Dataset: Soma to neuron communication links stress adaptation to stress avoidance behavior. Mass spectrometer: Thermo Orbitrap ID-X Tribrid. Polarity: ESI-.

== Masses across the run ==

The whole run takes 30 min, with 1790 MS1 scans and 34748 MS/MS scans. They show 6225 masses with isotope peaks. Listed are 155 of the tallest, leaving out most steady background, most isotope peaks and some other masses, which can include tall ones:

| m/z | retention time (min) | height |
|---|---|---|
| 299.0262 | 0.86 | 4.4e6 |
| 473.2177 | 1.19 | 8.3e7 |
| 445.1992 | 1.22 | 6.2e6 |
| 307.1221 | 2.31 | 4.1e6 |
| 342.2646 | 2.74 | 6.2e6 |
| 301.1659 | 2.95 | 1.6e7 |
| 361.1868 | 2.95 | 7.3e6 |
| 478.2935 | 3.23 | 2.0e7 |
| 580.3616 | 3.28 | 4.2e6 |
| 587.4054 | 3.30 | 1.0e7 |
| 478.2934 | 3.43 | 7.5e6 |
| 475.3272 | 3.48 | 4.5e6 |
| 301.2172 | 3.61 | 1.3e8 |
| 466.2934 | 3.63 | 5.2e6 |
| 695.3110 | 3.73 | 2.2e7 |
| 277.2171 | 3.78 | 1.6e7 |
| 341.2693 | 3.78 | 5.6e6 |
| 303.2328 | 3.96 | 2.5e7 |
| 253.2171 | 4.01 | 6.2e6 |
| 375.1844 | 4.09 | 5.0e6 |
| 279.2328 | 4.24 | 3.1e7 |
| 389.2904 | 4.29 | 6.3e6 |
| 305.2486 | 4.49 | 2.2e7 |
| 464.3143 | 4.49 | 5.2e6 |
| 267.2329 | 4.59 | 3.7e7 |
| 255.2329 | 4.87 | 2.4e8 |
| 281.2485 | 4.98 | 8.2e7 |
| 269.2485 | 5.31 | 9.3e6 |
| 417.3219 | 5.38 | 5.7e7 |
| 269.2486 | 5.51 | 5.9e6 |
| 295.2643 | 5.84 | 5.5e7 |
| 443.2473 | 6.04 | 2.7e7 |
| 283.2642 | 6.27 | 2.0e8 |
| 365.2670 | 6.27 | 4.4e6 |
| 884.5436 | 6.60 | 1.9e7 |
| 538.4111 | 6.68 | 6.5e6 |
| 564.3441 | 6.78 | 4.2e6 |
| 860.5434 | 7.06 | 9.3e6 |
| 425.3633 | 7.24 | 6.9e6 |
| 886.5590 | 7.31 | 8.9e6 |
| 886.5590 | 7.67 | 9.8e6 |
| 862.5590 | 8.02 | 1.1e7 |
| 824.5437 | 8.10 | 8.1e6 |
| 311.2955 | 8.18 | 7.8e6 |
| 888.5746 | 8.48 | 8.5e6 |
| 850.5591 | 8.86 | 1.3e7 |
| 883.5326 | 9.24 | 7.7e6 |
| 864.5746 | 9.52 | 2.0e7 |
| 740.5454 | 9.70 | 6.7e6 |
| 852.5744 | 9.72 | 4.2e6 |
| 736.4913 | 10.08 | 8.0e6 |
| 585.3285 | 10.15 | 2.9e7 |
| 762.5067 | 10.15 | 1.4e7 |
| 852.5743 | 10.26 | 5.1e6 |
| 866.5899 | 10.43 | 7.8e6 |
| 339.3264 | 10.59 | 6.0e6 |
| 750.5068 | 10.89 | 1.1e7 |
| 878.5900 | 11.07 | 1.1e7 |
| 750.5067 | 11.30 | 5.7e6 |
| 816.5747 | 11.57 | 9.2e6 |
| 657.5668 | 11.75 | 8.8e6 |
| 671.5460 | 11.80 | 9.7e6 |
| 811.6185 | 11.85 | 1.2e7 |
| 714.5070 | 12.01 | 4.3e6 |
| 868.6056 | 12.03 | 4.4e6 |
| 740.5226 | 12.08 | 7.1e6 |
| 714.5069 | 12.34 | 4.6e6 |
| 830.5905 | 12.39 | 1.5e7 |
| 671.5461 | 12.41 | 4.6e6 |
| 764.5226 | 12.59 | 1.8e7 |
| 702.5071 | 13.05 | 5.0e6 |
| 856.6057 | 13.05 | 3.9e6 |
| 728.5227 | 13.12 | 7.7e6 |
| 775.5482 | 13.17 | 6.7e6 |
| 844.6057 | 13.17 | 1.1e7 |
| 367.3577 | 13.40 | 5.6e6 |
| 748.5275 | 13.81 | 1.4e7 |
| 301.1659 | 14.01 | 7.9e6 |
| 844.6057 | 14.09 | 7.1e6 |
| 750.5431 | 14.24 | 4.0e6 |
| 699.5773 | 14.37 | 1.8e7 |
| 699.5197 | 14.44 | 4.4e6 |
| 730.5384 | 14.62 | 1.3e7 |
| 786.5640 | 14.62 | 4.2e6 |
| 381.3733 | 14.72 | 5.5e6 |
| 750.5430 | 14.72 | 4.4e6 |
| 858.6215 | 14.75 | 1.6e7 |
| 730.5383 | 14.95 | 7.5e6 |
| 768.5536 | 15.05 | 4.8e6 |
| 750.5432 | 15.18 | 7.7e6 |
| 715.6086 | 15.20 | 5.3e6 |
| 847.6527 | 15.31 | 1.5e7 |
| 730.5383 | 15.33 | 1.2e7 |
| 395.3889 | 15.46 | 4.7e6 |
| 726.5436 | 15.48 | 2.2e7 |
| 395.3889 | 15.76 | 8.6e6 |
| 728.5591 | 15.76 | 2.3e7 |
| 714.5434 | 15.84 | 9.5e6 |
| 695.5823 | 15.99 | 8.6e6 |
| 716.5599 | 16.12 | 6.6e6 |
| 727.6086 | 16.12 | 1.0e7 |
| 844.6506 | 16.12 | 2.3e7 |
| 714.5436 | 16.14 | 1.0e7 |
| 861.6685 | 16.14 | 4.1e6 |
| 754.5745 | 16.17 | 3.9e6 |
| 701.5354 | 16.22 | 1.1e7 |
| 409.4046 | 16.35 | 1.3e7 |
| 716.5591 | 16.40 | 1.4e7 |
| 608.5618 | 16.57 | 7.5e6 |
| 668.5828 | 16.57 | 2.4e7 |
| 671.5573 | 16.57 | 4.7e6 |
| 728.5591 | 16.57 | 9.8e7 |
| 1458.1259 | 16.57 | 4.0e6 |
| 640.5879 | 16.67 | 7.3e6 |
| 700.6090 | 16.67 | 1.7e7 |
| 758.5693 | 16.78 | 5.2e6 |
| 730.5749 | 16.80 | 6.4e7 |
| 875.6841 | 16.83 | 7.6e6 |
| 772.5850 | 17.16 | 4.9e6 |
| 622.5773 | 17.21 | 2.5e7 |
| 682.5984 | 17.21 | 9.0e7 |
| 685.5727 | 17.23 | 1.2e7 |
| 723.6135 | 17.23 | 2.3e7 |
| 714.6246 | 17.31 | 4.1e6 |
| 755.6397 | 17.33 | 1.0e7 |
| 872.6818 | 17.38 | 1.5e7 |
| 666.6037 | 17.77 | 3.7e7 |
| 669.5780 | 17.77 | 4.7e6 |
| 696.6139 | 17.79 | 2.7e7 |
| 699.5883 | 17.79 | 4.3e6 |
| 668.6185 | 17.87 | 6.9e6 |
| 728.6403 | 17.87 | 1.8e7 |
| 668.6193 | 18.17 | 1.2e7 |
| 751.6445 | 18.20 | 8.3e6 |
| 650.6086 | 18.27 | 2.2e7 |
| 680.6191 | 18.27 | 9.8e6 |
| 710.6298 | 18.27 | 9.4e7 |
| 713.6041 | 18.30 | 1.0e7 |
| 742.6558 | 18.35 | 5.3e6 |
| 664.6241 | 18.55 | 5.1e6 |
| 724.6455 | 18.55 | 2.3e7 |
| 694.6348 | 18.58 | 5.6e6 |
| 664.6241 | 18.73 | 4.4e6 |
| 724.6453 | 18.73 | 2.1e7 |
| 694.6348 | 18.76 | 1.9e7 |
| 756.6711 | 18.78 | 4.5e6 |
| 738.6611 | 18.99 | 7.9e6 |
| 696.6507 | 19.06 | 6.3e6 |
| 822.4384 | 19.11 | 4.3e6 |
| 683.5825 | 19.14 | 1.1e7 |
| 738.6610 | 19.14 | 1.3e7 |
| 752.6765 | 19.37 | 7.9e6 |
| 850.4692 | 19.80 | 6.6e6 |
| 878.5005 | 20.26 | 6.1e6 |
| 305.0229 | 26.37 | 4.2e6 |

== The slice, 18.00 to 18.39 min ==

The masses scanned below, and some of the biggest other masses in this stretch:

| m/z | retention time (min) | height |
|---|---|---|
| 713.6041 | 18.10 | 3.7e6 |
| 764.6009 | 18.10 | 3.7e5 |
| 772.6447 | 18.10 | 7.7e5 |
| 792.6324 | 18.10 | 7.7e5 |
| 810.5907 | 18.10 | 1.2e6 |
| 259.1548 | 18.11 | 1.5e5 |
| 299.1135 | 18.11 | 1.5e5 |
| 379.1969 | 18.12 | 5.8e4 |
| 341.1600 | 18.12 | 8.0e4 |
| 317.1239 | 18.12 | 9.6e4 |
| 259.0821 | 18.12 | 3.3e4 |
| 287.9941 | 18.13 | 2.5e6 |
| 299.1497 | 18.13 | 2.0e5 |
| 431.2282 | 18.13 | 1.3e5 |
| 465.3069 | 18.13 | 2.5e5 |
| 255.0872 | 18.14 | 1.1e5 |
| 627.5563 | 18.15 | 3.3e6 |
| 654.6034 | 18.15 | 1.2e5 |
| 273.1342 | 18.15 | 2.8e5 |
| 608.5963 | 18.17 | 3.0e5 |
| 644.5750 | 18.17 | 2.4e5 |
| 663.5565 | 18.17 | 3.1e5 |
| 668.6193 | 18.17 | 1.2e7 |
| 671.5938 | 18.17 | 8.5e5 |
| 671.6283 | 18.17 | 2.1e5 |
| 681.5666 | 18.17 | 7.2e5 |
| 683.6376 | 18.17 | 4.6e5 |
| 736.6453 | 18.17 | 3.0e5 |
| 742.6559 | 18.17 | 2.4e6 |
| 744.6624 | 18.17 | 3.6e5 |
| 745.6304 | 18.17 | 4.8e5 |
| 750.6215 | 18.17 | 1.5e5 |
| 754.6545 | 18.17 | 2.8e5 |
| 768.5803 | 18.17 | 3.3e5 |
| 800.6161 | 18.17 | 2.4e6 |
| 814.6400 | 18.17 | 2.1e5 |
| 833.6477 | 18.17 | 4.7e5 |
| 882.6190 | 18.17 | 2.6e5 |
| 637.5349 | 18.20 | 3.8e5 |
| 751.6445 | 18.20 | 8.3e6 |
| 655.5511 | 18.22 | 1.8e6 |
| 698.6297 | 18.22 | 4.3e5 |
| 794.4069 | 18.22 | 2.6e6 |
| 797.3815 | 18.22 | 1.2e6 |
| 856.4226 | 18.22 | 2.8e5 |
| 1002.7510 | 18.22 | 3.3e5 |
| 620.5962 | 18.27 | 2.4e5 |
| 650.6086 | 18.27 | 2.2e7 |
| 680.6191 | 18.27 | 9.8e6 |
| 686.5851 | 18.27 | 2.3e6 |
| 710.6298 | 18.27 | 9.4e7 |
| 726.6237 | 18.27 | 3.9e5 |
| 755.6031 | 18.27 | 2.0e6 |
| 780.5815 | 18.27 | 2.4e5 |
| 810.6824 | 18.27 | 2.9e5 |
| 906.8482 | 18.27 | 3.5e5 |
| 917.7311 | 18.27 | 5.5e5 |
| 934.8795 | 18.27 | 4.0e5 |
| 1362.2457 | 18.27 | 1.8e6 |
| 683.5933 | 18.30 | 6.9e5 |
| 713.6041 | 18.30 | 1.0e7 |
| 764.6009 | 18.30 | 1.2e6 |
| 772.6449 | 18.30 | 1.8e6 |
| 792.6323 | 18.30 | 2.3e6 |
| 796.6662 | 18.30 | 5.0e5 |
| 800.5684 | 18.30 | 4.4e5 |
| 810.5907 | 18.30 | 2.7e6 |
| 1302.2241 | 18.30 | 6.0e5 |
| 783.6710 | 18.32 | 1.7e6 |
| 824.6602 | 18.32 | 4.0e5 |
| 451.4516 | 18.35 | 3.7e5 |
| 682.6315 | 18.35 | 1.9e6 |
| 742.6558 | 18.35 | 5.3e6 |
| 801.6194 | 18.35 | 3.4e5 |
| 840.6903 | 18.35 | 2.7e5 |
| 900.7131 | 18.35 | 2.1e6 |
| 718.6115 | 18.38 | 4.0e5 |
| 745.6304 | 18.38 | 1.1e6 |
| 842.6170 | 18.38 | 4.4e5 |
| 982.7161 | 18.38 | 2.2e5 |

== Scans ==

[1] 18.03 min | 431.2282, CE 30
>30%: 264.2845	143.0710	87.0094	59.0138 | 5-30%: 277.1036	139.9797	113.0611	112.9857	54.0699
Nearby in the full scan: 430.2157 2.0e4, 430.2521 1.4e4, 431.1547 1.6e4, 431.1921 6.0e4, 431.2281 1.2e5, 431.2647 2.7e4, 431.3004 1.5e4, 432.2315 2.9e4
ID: Ion formula C21H35O9-; adduct and structure open. Confidence 0.95.

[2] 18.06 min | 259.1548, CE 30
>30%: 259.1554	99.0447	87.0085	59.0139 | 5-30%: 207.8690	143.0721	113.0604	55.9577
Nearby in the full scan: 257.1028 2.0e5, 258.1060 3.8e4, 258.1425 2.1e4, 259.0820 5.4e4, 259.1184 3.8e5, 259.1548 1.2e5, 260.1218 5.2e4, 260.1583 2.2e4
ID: Ion formula C13H23O5-; adduct and structure open. Confidence 1.00.

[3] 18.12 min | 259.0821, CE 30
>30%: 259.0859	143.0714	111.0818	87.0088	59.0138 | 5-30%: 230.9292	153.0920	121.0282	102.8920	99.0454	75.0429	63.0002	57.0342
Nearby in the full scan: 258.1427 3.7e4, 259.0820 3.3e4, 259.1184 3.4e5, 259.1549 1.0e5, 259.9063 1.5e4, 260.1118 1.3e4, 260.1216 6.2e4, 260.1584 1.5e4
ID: Ion formula C11H15O7-; adduct and structure open. Confidence 0.93.
Ranked candidates for C11H16O7 [M-H]-: 2-(2-cyclopentyloxy-2-oxoethyl)-2-hydroxybutanedioic acid, O=C(O)CC(O)(CC(=O)OC1CCCC1)C(=O)O (14%) | CC(=O)OC1C(C)OC(O)(C(C)=O)C1(O)C(C)=O (12%) | CC(=O)C1(O)OC(C)C(O)(C(C)=O)C1(O)C(C)=O (7%) | something else (67%)

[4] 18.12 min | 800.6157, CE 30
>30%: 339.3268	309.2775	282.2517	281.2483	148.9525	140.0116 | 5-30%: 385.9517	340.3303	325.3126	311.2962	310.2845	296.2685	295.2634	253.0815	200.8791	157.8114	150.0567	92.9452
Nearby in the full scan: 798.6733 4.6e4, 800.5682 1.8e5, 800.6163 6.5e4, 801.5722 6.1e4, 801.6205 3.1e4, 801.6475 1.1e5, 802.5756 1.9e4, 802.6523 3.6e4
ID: Likely formula C45H88NO8P ([M-H]-, ion C45H87NO8P-). Confidence 0.95. Likely class: Glycerophospholipids.

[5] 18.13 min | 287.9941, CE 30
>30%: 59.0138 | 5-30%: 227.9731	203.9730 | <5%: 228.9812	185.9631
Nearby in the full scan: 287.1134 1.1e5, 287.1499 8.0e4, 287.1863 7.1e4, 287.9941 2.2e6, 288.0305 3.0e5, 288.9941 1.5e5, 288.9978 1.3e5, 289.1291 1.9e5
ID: Losses from the precursor: C2H4O2 to 227.9731. Tentative formulas, best first: C8H8N3O5P2-, score 0.67; C6H11NO8PS-, score 0.18. The first would be C8H9N3O5P2 as [M-H]-. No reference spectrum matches.

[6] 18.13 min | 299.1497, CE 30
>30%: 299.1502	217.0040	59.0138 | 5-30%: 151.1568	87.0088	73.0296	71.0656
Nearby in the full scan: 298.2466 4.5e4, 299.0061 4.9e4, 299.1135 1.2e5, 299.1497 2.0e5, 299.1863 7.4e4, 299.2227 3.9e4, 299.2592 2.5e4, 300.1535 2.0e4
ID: Ion formula C15H23O6-; adduct and structure open. Another ion of the same compound would help confirm this. The spectrum may be mixed.

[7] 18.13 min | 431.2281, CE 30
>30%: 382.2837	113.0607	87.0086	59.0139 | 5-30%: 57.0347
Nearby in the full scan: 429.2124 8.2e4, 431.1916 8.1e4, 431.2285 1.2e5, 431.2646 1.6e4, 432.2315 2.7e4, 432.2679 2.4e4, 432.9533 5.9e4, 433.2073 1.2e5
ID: Ion formula C21H35O9-; adduct and structure open. Confidence 0.94.

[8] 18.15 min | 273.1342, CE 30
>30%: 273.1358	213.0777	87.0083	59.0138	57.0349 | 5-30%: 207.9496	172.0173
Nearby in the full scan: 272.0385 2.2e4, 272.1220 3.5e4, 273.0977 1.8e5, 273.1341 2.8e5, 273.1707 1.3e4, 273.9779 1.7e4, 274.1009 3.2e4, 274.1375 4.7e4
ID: Ion formula C13H21O6-; adduct and structure open. Confidence 1.00.

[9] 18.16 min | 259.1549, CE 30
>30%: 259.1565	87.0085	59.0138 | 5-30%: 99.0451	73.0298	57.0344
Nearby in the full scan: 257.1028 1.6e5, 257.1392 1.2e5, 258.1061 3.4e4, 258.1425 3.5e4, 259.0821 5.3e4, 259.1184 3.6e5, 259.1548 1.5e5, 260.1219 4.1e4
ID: Ion formula C13H23O5-; adduct and structure open. Confidence 1.00.

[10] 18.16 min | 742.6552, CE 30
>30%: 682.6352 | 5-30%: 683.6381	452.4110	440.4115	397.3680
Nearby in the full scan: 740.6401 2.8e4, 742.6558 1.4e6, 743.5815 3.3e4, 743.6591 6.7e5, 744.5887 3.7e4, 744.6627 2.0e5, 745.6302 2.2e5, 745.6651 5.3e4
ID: Lipid Cer 42:0;O4 (C42H85NO5, [M+CH3COO]-); chains and positions are not fixed. Confidence 0.99.

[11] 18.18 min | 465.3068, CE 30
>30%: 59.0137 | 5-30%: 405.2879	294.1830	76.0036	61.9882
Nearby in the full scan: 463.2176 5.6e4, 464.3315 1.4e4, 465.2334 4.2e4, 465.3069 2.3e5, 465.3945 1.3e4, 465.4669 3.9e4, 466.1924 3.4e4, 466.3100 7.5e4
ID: Tentative formulas, best first: C24H41N4O5-, score 0.17. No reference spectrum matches.

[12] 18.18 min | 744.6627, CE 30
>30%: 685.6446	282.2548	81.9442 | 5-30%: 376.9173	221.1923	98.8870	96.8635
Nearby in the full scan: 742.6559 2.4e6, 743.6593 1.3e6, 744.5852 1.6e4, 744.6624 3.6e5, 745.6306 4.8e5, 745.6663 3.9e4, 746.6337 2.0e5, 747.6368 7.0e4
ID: Ion formula probably C44H88NO7-. What was isolated is the M+2 isotope of that ion.

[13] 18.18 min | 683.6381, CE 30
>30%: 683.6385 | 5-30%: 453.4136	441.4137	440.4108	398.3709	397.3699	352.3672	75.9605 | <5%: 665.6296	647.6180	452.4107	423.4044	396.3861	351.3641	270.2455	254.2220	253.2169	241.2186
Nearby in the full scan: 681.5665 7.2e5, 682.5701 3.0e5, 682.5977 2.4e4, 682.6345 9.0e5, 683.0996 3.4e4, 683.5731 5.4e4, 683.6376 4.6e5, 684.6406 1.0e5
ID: Losses from the precursor: H2O to 665.6296, 2 H2O to 647.6180. Ion formula C42H84NO5-; adduct and structure open. What was isolated is the M+1 isotope of that ion.

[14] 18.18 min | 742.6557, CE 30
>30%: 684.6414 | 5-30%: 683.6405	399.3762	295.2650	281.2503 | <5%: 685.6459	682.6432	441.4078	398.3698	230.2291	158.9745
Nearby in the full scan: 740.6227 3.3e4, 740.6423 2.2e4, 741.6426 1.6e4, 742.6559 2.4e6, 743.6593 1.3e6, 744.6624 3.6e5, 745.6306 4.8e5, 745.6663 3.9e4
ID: Ion formula C44H88NO7-; adduct and structure open. A better scan would help confirm this. Some main peaks are unassigned, so the spectrum may be mixed.

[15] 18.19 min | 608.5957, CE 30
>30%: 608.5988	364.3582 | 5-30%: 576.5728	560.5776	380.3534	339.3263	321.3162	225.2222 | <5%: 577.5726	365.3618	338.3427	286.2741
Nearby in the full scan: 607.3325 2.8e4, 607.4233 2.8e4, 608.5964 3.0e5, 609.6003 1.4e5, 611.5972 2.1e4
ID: Ion formula C39H78NO3-; adduct and structure open. Confidence 0.99.

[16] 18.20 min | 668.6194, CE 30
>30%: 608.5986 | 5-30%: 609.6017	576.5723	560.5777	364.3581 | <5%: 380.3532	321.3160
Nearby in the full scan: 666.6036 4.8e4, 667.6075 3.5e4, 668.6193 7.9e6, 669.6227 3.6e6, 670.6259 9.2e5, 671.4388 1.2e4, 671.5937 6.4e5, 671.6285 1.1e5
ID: Lipid Cer 39:0;O2 (C39H79NO3, [M+CH3COO]-); chains and positions are not fixed. Confidence 0.97.

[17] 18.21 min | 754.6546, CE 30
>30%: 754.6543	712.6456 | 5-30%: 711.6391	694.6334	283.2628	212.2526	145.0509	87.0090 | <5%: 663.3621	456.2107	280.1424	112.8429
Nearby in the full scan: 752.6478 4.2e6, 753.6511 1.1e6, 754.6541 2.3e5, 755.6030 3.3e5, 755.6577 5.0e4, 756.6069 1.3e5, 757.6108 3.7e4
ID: Losses from the precursor: C2H2O to 712.6456, C2H4O2 to 694.6334. Ion formula probably C45H88NO7-. Another ion of the same compound would help confirm this. Confidence 0.57.

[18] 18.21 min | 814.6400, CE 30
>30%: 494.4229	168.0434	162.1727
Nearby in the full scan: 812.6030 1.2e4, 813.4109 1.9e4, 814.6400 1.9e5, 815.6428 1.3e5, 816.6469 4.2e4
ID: Ion formula probably C46H88NO10-. A better scan would help confirm this.

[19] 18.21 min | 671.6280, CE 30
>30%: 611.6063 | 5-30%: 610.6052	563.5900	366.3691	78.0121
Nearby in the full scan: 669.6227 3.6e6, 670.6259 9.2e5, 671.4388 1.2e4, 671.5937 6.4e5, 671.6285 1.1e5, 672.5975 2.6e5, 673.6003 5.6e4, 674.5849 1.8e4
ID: Likely inorganic or metal-containing ion. Confidence 0.65. The spectrum may be mixed.

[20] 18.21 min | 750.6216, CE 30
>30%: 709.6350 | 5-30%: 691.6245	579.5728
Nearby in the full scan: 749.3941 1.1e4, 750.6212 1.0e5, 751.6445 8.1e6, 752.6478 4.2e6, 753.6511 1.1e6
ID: Elutes with scan 10, and together they fit one molecule, C42H85NO5, as [M+CH3COO]- there and [M-H+HCOONa]- here. That would make the ion C43H85NNaO7-.

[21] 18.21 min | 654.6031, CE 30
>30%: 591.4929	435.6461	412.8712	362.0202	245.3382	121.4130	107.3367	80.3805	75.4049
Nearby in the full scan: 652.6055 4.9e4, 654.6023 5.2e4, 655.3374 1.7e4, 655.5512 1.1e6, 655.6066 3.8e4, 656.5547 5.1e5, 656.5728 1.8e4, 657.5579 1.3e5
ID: Elutes with scan 16, and the two masses fit one molecule, C39H79NO3, as [M+CH3COO]- there and [M+HCOO]- here. So this ion is probably C40H80NO5-.

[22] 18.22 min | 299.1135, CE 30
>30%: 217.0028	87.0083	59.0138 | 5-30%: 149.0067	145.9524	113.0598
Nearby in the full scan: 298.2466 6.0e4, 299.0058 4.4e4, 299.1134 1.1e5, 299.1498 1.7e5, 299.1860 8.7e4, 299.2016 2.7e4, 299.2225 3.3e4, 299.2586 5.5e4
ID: Ion formula probably C14H19O7-. A better scan would help confirm this. The spectrum may be mixed.

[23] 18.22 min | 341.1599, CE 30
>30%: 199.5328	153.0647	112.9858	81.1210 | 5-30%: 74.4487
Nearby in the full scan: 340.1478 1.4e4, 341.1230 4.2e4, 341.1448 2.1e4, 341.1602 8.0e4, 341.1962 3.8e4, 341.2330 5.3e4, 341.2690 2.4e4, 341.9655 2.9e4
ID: Ion formula probably C17H25O7-. A better scan would help confirm this. Some main peaks are unassigned, so the spectrum may be mixed. The spectrum may be mixed.

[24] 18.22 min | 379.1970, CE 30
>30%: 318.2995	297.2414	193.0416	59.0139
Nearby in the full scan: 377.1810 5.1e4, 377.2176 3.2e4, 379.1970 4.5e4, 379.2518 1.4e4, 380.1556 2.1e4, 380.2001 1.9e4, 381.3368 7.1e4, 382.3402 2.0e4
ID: Ion formula probably C17H31O9-. Another ion of the same compound would help confirm this. Some main peaks are unassigned, so the spectrum may be mixed.

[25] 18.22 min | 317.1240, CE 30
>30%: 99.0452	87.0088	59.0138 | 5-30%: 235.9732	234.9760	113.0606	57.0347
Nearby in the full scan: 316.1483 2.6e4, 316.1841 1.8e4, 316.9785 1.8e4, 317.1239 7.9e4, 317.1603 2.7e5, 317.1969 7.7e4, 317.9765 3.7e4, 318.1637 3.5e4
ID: Ion formula C14H21O8-; adduct and structure open. A better scan would help confirm this. Confidence 0.93. The spectrum may be mixed.

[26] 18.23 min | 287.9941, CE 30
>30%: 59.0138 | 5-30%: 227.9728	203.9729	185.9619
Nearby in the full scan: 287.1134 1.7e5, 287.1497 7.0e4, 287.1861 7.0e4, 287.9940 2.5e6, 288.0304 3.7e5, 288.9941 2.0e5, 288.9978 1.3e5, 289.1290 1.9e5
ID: Losses from the precursor: C2H4O2 to 227.9728. Tentative formulas, best first: C8H8N3O5P2-, score 0.48. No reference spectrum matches.

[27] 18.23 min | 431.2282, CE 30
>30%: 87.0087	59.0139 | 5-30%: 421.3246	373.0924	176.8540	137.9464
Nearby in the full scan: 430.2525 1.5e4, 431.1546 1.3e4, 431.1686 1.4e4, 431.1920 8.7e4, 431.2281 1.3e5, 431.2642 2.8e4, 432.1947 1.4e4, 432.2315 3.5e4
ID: Ion formula probably C21H35O9-. A better scan would help confirm this. Confidence 0.88. The spectrum may be mixed.

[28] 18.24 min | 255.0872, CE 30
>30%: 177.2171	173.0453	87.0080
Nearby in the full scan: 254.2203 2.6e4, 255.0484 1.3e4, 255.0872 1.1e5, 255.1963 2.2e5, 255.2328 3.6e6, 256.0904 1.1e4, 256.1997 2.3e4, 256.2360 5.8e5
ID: Ion formula C12H15O6-; adduct and structure open. Confidence 0.94.

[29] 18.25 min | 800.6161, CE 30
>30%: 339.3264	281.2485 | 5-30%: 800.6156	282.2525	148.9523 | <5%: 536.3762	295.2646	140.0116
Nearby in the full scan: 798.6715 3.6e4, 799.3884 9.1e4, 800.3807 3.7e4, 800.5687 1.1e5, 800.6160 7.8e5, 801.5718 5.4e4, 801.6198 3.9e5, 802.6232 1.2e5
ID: Level 3: PE 18:1_22:0 | C45H88NO8P | [M-H]-.

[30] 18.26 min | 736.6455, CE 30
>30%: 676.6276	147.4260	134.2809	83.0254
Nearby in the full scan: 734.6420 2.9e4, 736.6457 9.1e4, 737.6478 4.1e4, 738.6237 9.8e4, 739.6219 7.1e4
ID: Ion formula probably C45H86NO6-. Some main peaks are unassigned, so the spectrum may be mixed.

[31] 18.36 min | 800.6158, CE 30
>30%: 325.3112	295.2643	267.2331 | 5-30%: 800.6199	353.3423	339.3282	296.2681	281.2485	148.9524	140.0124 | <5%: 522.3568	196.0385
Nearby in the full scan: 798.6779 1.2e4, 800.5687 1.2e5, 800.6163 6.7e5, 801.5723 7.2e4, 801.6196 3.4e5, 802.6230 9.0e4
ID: [M-H]- of PE 40:1, C45H88NO8P (rule-based lipid annotation). Only the total of carbons and double bonds is known.

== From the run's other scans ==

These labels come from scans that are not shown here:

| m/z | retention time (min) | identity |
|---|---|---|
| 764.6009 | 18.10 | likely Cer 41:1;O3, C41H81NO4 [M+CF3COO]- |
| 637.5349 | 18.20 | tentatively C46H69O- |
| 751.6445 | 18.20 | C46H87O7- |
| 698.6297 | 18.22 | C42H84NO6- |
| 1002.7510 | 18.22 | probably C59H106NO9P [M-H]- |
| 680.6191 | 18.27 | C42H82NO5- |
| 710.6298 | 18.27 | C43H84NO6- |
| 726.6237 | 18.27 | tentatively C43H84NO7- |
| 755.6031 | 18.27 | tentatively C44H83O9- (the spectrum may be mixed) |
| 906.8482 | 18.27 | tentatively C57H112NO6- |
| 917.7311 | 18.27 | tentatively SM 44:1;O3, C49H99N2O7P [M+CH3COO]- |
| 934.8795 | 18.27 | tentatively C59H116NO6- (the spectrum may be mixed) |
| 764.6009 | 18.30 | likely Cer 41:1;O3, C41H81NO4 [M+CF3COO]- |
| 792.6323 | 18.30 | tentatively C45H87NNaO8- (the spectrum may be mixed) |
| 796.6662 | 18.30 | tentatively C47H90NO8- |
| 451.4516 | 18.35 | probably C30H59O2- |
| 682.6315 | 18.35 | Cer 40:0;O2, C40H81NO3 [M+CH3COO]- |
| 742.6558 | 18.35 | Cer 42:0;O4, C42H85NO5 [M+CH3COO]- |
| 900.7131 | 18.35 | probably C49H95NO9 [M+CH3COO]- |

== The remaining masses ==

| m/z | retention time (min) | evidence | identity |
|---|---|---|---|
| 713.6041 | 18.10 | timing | probably [M+NO3]- of the molecule that gives 764.6009 (likely Cer 41:1;O3) |
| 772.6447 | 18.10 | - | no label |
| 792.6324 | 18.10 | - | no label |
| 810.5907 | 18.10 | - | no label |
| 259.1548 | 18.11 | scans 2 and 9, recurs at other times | C13H23O5- (perhaps background, or a peak's tail) |
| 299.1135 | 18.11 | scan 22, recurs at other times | tentatively C14H19O7- (the spectrum may be mixed) (perhaps background, or a peak's tail) |
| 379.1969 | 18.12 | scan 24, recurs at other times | tentatively C17H31O9- (the spectrum may be mixed) (perhaps background, or a peak's tail) |
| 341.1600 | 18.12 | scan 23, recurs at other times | tentatively C17H25O7- (the spectrum may be mixed) (perhaps background, or a peak's tail) |
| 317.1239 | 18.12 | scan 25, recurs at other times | probably C14H21O8- (the spectrum may be mixed) (perhaps background, or a peak's tail) |
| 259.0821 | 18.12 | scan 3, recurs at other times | C11H15O7- (perhaps background, or a peak's tail) |
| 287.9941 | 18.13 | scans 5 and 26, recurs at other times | no label (perhaps background, or a peak's tail) |
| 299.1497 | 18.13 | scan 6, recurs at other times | probably C15H23O6- (the spectrum may be mixed) (perhaps background, or a peak's tail) |
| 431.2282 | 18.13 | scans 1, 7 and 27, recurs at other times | C21H35O9- (perhaps background, or a peak's tail) |
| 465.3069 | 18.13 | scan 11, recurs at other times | no label (perhaps background, or a peak's tail) |
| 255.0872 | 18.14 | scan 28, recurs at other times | C12H15O6- (perhaps background, or a peak's tail) |
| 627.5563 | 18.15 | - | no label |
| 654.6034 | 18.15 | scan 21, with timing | probably [M+HCOO]- of the molecule that gives 668.6193 (Cer 39:0;O2) |
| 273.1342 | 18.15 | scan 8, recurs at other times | C13H21O6- (perhaps background, or a peak's tail) |
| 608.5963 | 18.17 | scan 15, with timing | probably [M-H]- of the molecule that gives 668.6193 (Cer 39:0;O2) |
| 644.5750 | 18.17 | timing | probably [M+Cl]- of the molecule that gives 668.6193 (Cer 39:0;O2) |
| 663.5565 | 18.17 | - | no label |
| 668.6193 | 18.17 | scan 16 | Cer 39:0;O2, C39H79NO3 [M+CH3COO]- |
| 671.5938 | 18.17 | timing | probably [M+NO3]- of the molecule that gives 668.6193 (Cer 39:0;O2) |
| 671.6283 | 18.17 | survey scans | probably an isotope peak of 668.6193 |
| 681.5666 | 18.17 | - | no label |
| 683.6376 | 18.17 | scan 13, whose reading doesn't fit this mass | no label |
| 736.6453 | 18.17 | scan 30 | tentatively C45H86NO6- (the spectrum may be mixed) |
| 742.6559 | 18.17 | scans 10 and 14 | Cer 42:0;O4, C42H85NO5 [M+CH3COO]- |
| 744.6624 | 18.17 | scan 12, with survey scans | probably an isotope peak of 742.6559 |
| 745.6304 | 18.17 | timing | probably [M+NO3]- of the molecule that gives 742.6559 (Cer 42:0;O4) |
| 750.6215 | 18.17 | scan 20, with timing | probably [M-H+HCOONa]- of the molecule that gives 742.6559 (Cer 42:0;O4) |
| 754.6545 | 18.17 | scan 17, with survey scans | probably an isotope peak of 751.6445, and not the ion that its scan alone suggests |
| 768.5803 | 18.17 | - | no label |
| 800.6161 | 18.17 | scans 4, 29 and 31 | PE 18:1_22:0, C45H88NO8P [M-H]- |
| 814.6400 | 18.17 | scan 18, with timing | probably [M+NO3]- of the molecule that gives 751.6445 (C46H88O7) |
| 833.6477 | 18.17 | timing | probably [M-H+CH3COONa]- of the molecule that gives 751.6445 (C46H88O7) |
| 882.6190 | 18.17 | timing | probably [M-H+CH3COONa]- of the molecule that gives 800.6161 (PE 18:1_22:0) |
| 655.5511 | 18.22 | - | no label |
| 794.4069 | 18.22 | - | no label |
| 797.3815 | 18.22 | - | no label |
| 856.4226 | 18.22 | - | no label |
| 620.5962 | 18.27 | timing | probably [M-H]- of the molecule that gives 680.6191 (C40H79NO3) |
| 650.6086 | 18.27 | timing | probably [M-H]- of the molecule that gives 764.6009 (likely Cer 41:1;O3) |
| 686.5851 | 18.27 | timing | probably [M+Cl]- of the molecule that gives 764.6009 (likely Cer 41:1;O3) |
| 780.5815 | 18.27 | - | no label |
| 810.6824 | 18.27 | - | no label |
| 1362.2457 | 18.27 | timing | probably [2M-H]- of the molecule that gives 726.6237 (tentatively C42H83NO5) |
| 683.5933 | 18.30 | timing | probably [M+NO3]- of the molecule that gives 680.6191 (C40H79NO3) |
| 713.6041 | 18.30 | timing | probably [M+NO3]- of the molecule that gives 764.6009 (likely Cer 41:1;O3) |
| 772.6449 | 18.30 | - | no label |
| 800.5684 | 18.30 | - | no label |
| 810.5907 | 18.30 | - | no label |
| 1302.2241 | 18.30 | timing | probably [2M-H]- of the molecule that gives 764.6009 (likely Cer 41:1;O3) |
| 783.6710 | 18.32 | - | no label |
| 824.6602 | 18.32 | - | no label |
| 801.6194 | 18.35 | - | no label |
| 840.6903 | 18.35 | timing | probably [M-H]- of the molecule that gives 900.7131 (C49H95NO9) |
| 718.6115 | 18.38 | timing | probably [M+Cl]- of the molecule that gives 742.6558 (Cer 42:0;O4) |
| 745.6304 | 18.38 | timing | probably [M+NO3]- of the molecule that gives 742.6558 (Cer 42:0;O4) |
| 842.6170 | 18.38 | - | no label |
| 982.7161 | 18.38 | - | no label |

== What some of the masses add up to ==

- At 18.10 min, 2 masses probably come from one molecule, likely Cer 41:1;O3 (C41H81NO4): 764.6009 [M+CF3COO]- and 713.6041 [M+NO3]-.
- At 18.17 min, 5 masses probably come from one molecule, Cer 39:0;O2 (C39H79NO3): 668.6193 [M+CH3COO]-, 608.5963 [M-H]-, 654.6034 [M+HCOO]-, 644.5750 [M+Cl]- and 671.5938 [M+NO3]-.
- At 18.17 min, 3 masses probably come from one molecule, Cer 42:0;O4 (C42H85NO5): 742.6559 [M+CH3COO]-, 745.6304 [M+NO3]- and 750.6215 [M-H+HCOONa]-.
- At 18.17 min, 2 masses probably come from one molecule, PE 18:1_22:0 (C45H88NO8P): 800.6161 [M-H]- and 882.6190 [M-H+CH3COONa]-.
- At 18.20 min, 3 masses probably come from one molecule, C46H88O7: 751.6445 [M-H]-, 814.6400 [M+NO3]- and 833.6477 [M-H+CH3COONa]-.
- At 18.27 min, 3 masses probably come from one molecule, C40H79NO3: 680.6191 [M+CH3COO]-, 620.5962 [M-H]- and 683.5933 [M+NO3]-.
- At 18.27 min, 2 masses probably come from one molecule, C42H83NO5: 726.6237 [M+HCOO]- and 1362.2457 [2M-H]-.
- At 18.30 min, 5 masses probably come from one molecule, likely Cer 41:1;O3 (C41H81NO4): 764.6009 [M+CF3COO]-, 650.6086 [M-H]-, 686.5851 [M+Cl]-, 713.6041 [M+NO3]- and 1302.2241 [2M-H]-.
- At 18.35 min, 3 masses probably come from one molecule, Cer 42:0;O4 (C42H85NO5): 742.6558 [M+CH3COO]-, 718.6115 [M+Cl]- and 745.6304 [M+NO3]-.
- At 18.35 min, 2 masses probably come from one molecule, C49H95NO9: 900.7131 [M+CH3COO]- and 840.6903 [M-H]-.